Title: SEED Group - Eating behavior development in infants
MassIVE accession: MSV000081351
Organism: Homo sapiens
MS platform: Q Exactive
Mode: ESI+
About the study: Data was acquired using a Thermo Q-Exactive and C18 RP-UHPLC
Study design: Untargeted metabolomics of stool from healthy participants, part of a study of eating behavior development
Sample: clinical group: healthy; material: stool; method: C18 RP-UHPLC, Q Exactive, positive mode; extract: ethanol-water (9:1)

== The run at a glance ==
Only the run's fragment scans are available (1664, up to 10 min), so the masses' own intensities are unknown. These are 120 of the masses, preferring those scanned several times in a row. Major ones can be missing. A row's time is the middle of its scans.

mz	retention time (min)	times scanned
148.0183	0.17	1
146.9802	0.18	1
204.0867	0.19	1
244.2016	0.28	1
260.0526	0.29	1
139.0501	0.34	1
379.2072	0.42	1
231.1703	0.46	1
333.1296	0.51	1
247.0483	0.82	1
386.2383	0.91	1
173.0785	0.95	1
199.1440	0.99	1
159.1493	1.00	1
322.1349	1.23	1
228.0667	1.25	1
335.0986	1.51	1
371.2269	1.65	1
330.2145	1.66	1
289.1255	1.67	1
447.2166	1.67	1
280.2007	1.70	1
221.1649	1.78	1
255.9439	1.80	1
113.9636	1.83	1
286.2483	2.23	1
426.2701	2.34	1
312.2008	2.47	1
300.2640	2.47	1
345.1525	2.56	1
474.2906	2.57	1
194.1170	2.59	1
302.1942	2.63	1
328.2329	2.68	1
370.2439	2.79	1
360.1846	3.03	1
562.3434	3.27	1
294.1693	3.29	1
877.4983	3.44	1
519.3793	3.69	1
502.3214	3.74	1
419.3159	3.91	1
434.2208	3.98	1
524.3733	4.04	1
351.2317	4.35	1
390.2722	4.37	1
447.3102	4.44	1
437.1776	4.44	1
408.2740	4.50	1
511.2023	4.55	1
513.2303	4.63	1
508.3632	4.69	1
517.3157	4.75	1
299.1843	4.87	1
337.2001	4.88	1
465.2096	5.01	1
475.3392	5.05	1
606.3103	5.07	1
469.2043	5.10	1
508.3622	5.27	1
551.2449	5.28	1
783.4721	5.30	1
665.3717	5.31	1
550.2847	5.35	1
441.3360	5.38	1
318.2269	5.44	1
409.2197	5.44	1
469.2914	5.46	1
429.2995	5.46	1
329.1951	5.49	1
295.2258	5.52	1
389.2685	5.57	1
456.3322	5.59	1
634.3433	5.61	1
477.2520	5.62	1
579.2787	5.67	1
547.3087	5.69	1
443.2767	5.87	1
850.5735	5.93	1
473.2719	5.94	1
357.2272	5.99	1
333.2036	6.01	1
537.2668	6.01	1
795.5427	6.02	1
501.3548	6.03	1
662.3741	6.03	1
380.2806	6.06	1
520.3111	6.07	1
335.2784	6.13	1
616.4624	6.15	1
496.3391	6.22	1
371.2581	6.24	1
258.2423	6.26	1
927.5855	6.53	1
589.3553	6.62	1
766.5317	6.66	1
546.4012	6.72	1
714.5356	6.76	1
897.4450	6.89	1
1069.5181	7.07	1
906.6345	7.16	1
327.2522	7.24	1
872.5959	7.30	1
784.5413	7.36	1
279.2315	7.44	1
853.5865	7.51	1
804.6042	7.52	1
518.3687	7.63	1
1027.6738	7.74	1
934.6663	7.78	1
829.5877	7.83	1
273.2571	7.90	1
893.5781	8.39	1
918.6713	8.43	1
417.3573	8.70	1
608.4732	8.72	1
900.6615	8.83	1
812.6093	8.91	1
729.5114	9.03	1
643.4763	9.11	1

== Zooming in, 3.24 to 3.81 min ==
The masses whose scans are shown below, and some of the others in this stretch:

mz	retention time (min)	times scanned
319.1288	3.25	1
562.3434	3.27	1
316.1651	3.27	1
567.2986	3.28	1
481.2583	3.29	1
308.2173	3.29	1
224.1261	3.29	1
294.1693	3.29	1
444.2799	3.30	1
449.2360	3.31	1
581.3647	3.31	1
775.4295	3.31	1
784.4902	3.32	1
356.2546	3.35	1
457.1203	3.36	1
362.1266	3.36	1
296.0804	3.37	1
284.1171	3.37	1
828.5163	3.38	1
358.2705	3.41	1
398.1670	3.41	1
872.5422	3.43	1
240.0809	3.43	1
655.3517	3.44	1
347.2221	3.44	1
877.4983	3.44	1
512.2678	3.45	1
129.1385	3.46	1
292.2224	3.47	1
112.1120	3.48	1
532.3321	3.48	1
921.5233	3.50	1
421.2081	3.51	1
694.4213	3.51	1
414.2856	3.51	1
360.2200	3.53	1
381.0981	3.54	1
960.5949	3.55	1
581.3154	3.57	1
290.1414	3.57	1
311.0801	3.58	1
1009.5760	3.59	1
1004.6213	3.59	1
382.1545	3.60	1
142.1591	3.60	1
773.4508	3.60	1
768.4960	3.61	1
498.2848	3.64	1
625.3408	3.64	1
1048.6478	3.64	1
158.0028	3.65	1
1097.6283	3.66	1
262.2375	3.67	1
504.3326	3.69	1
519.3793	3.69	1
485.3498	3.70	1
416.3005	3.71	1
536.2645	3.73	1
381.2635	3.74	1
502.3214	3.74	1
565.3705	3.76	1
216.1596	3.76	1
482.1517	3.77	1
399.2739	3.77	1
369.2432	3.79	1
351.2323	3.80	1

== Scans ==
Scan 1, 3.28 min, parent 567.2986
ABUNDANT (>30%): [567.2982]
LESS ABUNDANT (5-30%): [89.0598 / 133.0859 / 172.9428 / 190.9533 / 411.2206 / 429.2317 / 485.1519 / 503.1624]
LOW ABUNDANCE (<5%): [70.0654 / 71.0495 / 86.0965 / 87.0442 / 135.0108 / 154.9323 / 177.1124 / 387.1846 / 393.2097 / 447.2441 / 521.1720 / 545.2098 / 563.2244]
Likely formula C24H48O13 ([M+Na]+, ion C24H48NaO13+). This ion alone may not settle the call.

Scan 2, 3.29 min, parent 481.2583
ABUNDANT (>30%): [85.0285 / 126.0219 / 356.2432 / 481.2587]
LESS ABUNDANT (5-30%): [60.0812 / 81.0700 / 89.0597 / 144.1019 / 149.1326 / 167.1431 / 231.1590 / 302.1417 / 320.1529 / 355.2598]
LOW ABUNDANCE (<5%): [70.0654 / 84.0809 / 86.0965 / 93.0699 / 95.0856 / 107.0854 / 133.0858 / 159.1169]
Fragment formulas: 356.2432 C19H34NO5+, 231.1590 C12H23O4+, 149.1326 C11H17+, 126.0219 C2H8NO3S+, 85.0285 C4H5O2+, 60.0812 C3H10N+. Likely formula C21H40N2O8S ([M+H]+, ion C21H41N2O8S+). Likely class: Fatty Acyls.
Structure candidates for C21H40N2O8S [M+H]+, most likely first:
- C[N+](C)(C)CC(CC(=O)[O-])OC(=O)CCCCCCCCCCC(=O)NCCS(=O)(=O)O (in silico), p=22%
- something else, p=78%

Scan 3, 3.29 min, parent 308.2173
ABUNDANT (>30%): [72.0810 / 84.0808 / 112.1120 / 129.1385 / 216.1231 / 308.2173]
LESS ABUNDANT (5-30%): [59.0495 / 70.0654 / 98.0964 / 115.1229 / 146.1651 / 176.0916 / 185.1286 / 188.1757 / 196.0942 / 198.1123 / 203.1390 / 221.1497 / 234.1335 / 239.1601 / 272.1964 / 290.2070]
Assigned product ions: 129.1385 C7H17N2+, 112.1120 C7H14N+. Likely formula C13H29N3O5 ([M+H]+, ion C13H30N3O5+).

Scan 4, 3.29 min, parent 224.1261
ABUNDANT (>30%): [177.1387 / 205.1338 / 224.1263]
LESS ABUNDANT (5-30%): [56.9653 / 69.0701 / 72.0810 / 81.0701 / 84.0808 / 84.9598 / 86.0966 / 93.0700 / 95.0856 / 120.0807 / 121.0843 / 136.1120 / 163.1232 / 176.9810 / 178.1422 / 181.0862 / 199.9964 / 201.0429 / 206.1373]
Small ions: 95.0856 C7H11+, 86.0966 C5H12N+, 84.0808 C5H10N+, 81.0701 C6H9+, 72.0810 C4H10N+. Often a marker: 84.0808 (lysine or pipecolate immonium); isomers are possible.

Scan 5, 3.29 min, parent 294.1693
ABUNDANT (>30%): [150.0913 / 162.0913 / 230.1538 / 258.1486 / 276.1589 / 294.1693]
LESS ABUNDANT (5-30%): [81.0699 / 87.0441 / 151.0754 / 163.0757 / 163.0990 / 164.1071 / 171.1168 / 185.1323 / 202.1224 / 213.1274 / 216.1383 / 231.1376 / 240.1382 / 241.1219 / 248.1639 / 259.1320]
Ion formula C16H24NO4+; adduct and structure open.

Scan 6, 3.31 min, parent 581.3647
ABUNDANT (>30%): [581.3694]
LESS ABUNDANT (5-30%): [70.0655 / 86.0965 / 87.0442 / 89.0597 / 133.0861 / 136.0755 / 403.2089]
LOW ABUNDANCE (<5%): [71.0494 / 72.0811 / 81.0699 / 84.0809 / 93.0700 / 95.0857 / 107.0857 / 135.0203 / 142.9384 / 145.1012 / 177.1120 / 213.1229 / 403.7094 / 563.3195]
Small ions: 89.0597 C4H9O2+, 87.0442 C4H7O2+, 86.0965 C5H12N+, 84.0809 C5H10N+, 70.0655 C4H8N+. Often a marker: 89.0597 (polyethylene glycol unit), 86.0965 (leucine or isoleucine immonium), 84.0809 (lysine or pipecolate immonium); isomers are possible.

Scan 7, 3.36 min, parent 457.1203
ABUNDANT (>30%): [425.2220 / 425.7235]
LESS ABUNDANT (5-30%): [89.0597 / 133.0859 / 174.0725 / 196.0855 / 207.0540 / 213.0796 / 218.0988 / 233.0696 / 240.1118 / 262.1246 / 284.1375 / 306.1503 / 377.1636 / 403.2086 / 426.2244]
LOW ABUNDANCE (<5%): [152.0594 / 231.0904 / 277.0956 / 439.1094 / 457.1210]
Small ions: 89.0597 C4H9O2+. Often a marker: 89.0597 (polyethylene glycol unit); isomers are possible.

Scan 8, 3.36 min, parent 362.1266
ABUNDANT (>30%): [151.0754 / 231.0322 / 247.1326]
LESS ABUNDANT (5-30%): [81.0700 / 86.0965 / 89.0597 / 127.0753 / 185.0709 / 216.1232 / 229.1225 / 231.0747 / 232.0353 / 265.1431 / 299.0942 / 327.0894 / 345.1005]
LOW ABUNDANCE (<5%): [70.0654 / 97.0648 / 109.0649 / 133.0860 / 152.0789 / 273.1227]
Peaks explained: 345.1005 C15H21O7S+, 327.0894 C15H19O6S+, 231.0322 C9H11O5S+, 151.0754 C9H11O2+. Likely formula C15H20O7S ([M+NH4]+, ion C15H24NO7S+).
Structure candidates for C15H20O7S [M+NH4]+, most likely first:
- gamma-CEHC sulfate, Cc1c(OS(=O)(=O)O)cc2c(c1C)OC(C)(CCC(=O)O)CC2, p=49%
- CC1(CCC(=O)O)CCc2cccc(CCOS(=O)(=O)O)c2O1, p=3%
- something else, p=48%

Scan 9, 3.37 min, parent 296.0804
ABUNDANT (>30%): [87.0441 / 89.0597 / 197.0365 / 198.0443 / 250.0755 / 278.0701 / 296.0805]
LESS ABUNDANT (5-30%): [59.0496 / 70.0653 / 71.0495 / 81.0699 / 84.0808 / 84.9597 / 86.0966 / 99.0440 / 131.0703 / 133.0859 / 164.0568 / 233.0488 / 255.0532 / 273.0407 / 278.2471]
Losses from the precursor: H2O to 278.0701, CH2O2 to 250.0755. Small ions: 131.0703 C6H11O3+, 99.0440 C5H7O2+, 89.0597 C4H9O2+, 87.0441 C4H7O2+, 59.0496 C3H7O+. Often a marker: 89.0597 (polyethylene glycol unit); isomers are possible.

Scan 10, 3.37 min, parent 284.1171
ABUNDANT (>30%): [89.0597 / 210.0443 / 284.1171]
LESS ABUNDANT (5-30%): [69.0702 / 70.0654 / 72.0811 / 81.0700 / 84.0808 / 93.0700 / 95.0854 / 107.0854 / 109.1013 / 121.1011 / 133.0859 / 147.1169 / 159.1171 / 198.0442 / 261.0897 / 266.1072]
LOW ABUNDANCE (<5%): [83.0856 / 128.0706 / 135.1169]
Losses from the precursor: H2O to 266.1072. Ion formula probably C11H18N5O2S+. This ion alone may not settle the call.

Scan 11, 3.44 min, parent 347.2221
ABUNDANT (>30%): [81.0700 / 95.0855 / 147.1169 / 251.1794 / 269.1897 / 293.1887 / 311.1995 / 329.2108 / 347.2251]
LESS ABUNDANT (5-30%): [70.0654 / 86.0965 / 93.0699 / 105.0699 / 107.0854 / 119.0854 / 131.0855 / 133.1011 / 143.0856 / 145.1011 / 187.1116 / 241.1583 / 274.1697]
Losses from the precursor: H2O to 329.2108. Small ions: 147.1169 C11H15+, 105.0699 C8H9+, 95.0855 C7H11+, 86.0965 C5H12N+, 81.0700 C6H9+. Often a marker: 86.0965 (leucine or isoleucine immonium); isomers are possible.

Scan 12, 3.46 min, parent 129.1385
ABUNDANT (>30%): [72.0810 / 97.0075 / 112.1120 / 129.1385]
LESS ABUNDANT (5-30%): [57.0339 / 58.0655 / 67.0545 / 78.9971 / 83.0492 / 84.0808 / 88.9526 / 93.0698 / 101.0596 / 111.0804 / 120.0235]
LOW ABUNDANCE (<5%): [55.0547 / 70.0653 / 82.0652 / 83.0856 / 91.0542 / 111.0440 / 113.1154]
Losses from the precursor: NH3 to 112.1120, C2H7N to 84.0808. Fragment formulas: 112.1120 C7H14N+, 84.0808 C5H10N+, 72.0810 C4H10N+. Likely formula C7H16N2 ([M+H]+, ion C7H17N2+).

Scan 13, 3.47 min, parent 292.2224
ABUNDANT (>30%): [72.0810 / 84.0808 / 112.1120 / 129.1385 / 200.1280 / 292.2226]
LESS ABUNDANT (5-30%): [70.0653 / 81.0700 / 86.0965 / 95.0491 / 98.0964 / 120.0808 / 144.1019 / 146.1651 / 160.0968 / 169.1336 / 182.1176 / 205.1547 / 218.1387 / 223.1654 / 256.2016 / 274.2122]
Losses from the precursor: H2O to 274.2122, 2 H2O to 256.2016, C6H10O4 to 146.1651. Assigned ions: 129.1385 C7H17N2+, 112.1120 C7H14N+, 84.0808 C5H10N+, 72.0810 C4H10N+. Ion formula probably C13H30N3O4+.

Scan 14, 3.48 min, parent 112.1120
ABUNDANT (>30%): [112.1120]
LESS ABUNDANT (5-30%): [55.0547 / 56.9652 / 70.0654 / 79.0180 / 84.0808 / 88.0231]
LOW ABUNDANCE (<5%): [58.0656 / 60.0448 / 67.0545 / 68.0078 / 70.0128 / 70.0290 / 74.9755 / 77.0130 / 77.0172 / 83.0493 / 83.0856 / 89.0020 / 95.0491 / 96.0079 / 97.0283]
Comes out with scan 12, and the two masses fit one molecule, C7H16N2, as [M+H]+ there and [M+H-NH3]+ here. The ion is then C7H14N+.

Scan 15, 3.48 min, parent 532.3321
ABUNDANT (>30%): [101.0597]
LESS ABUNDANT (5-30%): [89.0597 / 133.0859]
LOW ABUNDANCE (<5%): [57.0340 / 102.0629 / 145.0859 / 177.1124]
Likely formula C23H46O12 ([M+NH4]+, ion C23H50NO12+).
Structure candidates for C23H46O12 [M+NH4]+, most likely first:
- COC(=O)CCCOCCOCCOCCOCCOCCOCCOCCOCCOCCO (in silico), p=4%
- CCOC(=O)CCOCCOCCOCCOCCOCCOCCOCCOCCOCCO, p=4%
- OCCOCCOCCOCCOCCOCCOCCOCCOCCOCCOCC1CO1, p=3%
- something else, p=89%

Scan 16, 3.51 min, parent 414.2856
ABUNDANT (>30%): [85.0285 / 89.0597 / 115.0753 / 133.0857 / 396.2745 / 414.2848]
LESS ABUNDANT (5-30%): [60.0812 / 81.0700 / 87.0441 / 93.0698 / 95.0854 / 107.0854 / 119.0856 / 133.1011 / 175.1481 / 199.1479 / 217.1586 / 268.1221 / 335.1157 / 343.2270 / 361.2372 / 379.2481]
Fragment formulas: 115.0753 C6H11O2+, 85.0285 C4H5O2+. Lipid: CAR 15:2;O2 (C22H39NO6, [M+H]+).

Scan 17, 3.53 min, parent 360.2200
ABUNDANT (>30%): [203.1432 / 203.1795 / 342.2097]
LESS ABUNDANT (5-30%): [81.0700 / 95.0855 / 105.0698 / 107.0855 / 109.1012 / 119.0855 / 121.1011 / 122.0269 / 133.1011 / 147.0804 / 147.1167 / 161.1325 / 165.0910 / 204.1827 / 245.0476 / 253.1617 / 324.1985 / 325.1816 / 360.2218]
Losses from the precursor: H2O to 342.2097, 2 H2O to 324.1985. Ion formula probably C18H34NO4S+.

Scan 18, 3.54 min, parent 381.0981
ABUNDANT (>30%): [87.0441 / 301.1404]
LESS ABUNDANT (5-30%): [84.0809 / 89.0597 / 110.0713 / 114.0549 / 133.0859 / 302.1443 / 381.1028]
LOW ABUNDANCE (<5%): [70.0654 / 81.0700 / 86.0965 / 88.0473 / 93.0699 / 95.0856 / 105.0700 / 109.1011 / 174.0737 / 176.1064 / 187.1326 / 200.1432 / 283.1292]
Losses from the precursor: SO3 to 301.1404. Ion formula probably C16H22NaO7S+. This ion alone may not settle the call.

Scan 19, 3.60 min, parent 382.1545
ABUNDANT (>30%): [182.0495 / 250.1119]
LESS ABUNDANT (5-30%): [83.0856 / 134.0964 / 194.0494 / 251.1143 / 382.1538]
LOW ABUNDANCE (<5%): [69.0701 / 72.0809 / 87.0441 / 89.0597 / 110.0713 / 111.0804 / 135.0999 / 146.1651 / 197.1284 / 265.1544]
Losses from the precursor: C5H8O4 to 250.1119. Assigned ions: 194.0494 C7H8N5S+, 182.0495 C6H8N5S+, 134.0964 C9H12N+, 83.0856 C6H11+. Likely CSc1nc(NCC=C(C)C)c2ncn(C3OC(CO)C(O)C3O)c2n1 (C16H23N5O4S, [M+H]+). Likely class: Purine nucleosides.
Structure candidates for C16H23N5O4S [M+H]+, most likely first:
- CSc1nc(NCC=C(C)C)c2ncn(C3OC(CO)C(O)C3O)c2n1, p=72%
- something else, p=28%

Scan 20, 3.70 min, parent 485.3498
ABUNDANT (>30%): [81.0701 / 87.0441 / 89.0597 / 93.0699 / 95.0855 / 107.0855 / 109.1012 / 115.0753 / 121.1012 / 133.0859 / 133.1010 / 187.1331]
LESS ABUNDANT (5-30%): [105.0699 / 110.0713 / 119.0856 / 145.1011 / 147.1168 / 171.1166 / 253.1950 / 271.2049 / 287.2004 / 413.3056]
Small ions: 115.0753 C6H11O2+, 107.0855 C8H11+, 95.0855 C7H11+, 89.0597 C4H9O2+, 81.0701 C6H9+. Often a marker: 89.0597 (polyethylene glycol unit); isomers are possible.

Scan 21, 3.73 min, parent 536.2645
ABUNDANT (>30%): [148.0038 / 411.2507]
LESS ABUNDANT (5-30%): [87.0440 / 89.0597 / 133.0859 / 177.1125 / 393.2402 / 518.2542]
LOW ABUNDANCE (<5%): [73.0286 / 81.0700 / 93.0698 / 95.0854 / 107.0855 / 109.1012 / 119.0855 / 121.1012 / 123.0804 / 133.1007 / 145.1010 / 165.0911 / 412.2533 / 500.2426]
Fragments: 518.2542 C26H41NNaO6S+, 411.2507 C24H36NaO4+. Likely CC(CCC(=O)NCCS(=O)(=O)O)C1CCC2C3C(O)CC4CC(=O)CCC4(C)C3CC(O)C12C or a close isomer (C26H43NO7S, [M+Na]+).
Structure candidates for C26H43NO7S [M+Na]+, most likely first:
- CC(CCC(=O)NCCS(=O)(=O)O)C1CCC2C3C(O)CC4CC(=O)CCC4(C)C3CC(O)C12C, p=27%
- something else, p=73%

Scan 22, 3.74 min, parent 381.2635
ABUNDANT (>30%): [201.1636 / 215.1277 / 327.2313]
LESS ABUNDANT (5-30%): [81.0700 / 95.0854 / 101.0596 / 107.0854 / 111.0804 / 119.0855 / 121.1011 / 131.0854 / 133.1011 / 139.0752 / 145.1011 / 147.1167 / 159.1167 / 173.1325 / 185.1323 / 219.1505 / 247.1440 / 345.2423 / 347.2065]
Peaks explained: 215.1277 C11H19O4+, 201.1636 C15H21+. Ion formula C22H37O5+; adduct and structure open.

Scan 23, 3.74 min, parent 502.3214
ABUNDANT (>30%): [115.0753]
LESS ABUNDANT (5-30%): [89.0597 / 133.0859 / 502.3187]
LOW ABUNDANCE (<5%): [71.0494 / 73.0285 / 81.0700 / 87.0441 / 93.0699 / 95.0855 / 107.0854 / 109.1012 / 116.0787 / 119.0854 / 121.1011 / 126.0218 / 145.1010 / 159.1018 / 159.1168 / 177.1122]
Peaks explained: 115.0753 C6H11O2+, 89.0597 C4H9O2+, 87.0441 C4H7O2+. Likely formula C22H44O11 ([M+NH4]+, ion C22H48NO11+).
Structure candidates for C22H44O11 [M+NH4]+, most likely first:
- CCCC(=O)OCCOCCOCCOCCOCCOCCOCCOCCOCCO, p=47%
- CC(C)C(=O)OCCOCCOCCOCCOCCOCCOCCOCCOCCO (in silico), p=6%
- C=COCCOCCOCCOCCOCCOCCOCCOCCOCCOCCO, p=5%
- something else, p=42%

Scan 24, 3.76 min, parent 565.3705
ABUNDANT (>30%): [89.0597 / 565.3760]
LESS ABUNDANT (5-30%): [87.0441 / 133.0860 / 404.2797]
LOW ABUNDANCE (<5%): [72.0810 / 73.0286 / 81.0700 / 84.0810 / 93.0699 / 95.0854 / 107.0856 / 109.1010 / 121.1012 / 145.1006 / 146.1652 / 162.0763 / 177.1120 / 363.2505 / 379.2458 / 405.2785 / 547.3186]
Small ions: 146.1652 C7H20N3+, 109.1010 C8H13+, 89.0597 C4H9O2+, 87.0441 C4H7O2+, 81.0700 C6H9+. Often a marker: 89.0597 (polyethylene glycol unit); isomers are possible. Ranked ion formulas (unconfirmed): C28H49N6O6+, score 0.13; C27H53N2O10+, score 0.08.

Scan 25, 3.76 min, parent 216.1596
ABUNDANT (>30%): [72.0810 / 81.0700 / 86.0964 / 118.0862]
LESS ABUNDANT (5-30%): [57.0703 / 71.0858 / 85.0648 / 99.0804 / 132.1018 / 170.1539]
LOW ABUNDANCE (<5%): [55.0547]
Assigned ions: 132.1018 C6H14NO2+, 118.0862 C5H12NO2+, 99.0804 C6H11O+, 86.0964 C5H12N+, 81.0700 C6H9+, 72.0810 C4H10N+. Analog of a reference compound (CCCCCCCCC(=O)NC(CCC)C(=O)O); mass difference -42.0470, -C3H6. 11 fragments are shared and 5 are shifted. That gives C11H21NO3 ([M+H]+). Suggests C3H6 fewer (shorter chain). The link is tentative.

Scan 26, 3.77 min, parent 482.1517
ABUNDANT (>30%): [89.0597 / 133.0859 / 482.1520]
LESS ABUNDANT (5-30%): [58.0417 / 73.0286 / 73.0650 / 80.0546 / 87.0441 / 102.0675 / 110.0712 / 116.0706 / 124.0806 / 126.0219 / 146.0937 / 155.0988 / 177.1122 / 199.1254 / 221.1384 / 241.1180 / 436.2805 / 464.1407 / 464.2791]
Losses from the precursor: H2O to 464.1407. Small ions: 110.0712 C5H8N3+, 89.0597 C4H9O2+, 87.0441 C4H7O2+, 73.0650 C4H9O+, 73.0286 C3H5O2+. Often a marker: 110.0712 (histidine immonium), 89.0597 (polyethylene glycol unit); isomers are possible. Ranked ion formulas (unconfirmed): C25H22F2N3O5+, score 0.13.

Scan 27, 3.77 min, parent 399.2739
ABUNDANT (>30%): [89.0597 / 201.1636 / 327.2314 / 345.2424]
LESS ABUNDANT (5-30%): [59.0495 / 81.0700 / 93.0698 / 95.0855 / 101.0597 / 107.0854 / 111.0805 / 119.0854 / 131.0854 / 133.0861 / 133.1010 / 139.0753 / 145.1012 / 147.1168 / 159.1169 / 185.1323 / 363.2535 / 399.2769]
Losses from the precursor: 2 H2O to 363.2535, 3 H2O to 345.2424. Small ions: 159.1169 C12H15+, 145.1012 C11H13+, 107.0854 C8H11+, 89.0597 C4H9O2+, 81.0700 C6H9+. Often a marker: 89.0597 (polyethylene glycol unit); isomers are possible.

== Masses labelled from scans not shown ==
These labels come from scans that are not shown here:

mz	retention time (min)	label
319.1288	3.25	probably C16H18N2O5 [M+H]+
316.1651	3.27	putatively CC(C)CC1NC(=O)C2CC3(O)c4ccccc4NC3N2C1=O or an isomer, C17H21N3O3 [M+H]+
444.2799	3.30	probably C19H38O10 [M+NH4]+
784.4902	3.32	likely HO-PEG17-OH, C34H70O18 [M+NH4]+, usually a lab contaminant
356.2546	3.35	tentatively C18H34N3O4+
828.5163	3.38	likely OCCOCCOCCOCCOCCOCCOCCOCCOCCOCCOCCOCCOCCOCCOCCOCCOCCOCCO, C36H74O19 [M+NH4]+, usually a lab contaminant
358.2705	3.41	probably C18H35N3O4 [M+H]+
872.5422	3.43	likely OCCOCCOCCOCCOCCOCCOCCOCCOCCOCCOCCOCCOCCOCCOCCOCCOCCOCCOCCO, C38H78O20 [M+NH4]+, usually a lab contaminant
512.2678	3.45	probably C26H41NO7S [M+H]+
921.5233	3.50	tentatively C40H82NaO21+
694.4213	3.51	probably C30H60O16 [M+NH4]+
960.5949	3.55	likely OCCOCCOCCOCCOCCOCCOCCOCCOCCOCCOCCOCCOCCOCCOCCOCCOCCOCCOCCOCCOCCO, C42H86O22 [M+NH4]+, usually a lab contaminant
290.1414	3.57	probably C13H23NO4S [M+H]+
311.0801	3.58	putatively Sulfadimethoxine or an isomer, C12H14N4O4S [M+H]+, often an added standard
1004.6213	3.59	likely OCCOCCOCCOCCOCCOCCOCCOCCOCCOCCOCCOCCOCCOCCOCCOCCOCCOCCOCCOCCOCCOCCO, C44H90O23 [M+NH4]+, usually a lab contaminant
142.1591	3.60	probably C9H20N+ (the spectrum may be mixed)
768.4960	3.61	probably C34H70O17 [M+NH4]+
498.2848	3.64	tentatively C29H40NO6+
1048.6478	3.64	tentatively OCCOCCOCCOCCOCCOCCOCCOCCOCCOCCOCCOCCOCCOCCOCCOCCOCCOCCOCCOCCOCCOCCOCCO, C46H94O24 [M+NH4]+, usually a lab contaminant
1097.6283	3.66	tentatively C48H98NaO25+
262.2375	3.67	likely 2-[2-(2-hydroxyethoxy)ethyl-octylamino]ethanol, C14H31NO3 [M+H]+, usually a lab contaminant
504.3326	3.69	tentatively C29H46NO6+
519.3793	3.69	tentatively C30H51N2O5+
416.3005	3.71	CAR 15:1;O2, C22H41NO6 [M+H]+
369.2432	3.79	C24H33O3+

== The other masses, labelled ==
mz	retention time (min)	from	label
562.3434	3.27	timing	probably [M+NH4]+ of the molecule that gives 567.2986 (C24H48O13)
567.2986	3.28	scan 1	probably C24H48O13 [M+Na]+
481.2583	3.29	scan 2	probably C21H40N2O8S [M+H]+
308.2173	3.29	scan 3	probably C13H29N3O5 [M+H]+
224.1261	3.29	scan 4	unknown
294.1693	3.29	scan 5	C16H24NO4+
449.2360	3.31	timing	probably [M+Na]+ of the molecule that gives 444.2799 (C19H38O10)
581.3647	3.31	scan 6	unknown
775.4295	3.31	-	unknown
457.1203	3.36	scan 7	unknown
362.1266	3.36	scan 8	probably C15H20O7S [M+NH4]+
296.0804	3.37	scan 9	unknown
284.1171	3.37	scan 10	tentatively C11H18N5O2S+
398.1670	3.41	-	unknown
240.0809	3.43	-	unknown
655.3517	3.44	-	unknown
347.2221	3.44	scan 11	unknown
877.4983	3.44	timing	probably [M+Na]+ of the molecule that gives 872.5422 (C38H78O20), usually a lab contaminant
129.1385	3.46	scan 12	probably C7H16N2 [M+H]+
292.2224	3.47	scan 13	tentatively C13H30N3O4+
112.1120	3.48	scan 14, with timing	probably [M+H-NH3]+ of the molecule that gives 129.1385 (C7H16N2)
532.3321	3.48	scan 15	probably C23H46O12 [M+NH4]+
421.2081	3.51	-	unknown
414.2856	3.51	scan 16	CAR 15:2;O2, C22H39NO6 [M+H]+
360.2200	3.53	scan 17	tentatively C18H34NO4S+
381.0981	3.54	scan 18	tentatively C16H22NaO7S+
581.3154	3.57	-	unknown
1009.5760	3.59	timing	probably [M+Na]+ of the molecule that gives 1004.6213 (C44H90O23), usually a lab contaminant
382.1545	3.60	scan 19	likely CSc1nc(NCC=C(C)C)c2ncn(C3OC(CO)C(O)C3O)c2n1, C16H23N5O4S [M+H]+
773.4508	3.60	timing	probably [M+Na]+ of the molecule that gives 768.4960 (C34H70O17)
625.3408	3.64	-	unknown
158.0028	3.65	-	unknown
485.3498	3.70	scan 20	unknown
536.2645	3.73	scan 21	likely CC(CCC(=O)NCCS(=O)(=O)O)C1CCC2C3C(O)CC4CC(=O)CCC4(C)C3CC(O)C12C or an isomer, C26H43NO7S [M+Na]+
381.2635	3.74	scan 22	C22H37O5+
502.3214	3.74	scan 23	probably C22H44O11 [M+NH4]+
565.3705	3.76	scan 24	unknown
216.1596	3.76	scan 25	probably C11H21NO3 [M+H]+
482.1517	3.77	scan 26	unknown
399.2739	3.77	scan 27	unknown
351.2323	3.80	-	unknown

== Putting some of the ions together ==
- At 3.28 min, 2 masses probably come from one molecule, C24H48O13: 567.2986 [M+Na]+ and 562.3434 [M+NH4]+.
- At 3.30 min, 2 masses probably come from one molecule, C19H38O10: 444.2799 [M+NH4]+ and 449.2360 [M+Na]+.
- At 3.43 min, 2 masses probably come from one molecule, likely OCCOCCOCCOCCOCCOCCOCCOCCOCCOCCOCCOCCOCCOCCOCCOCCOCCOCCOCCO (C38H78O20), usually a lab contaminant: 872.5422 [M+NH4]+ and 877.4983 [M+Na]+.
- At 3.46 min, 2 masses probably come from one molecule, C7H16N2: 129.1385 [M+H]+ and 112.1120 [M+H-NH3]+.
- At 3.59 min, 2 masses probably come from one molecule, likely OCCOCCOCCOCCOCCOCCOCCOCCOCCOCCOCCOCCOCCOCCOCCOCCOCCOCCOCCOCCOCCOCCO (C44H90O23), usually a lab contaminant: 1004.6213 [M+NH4]+ and 1009.5760 [M+Na]+.
- At 3.61 min, 2 masses probably come from one molecule, C34H70O17: 768.4960 [M+NH4]+ and 773.4508 [M+Na]+.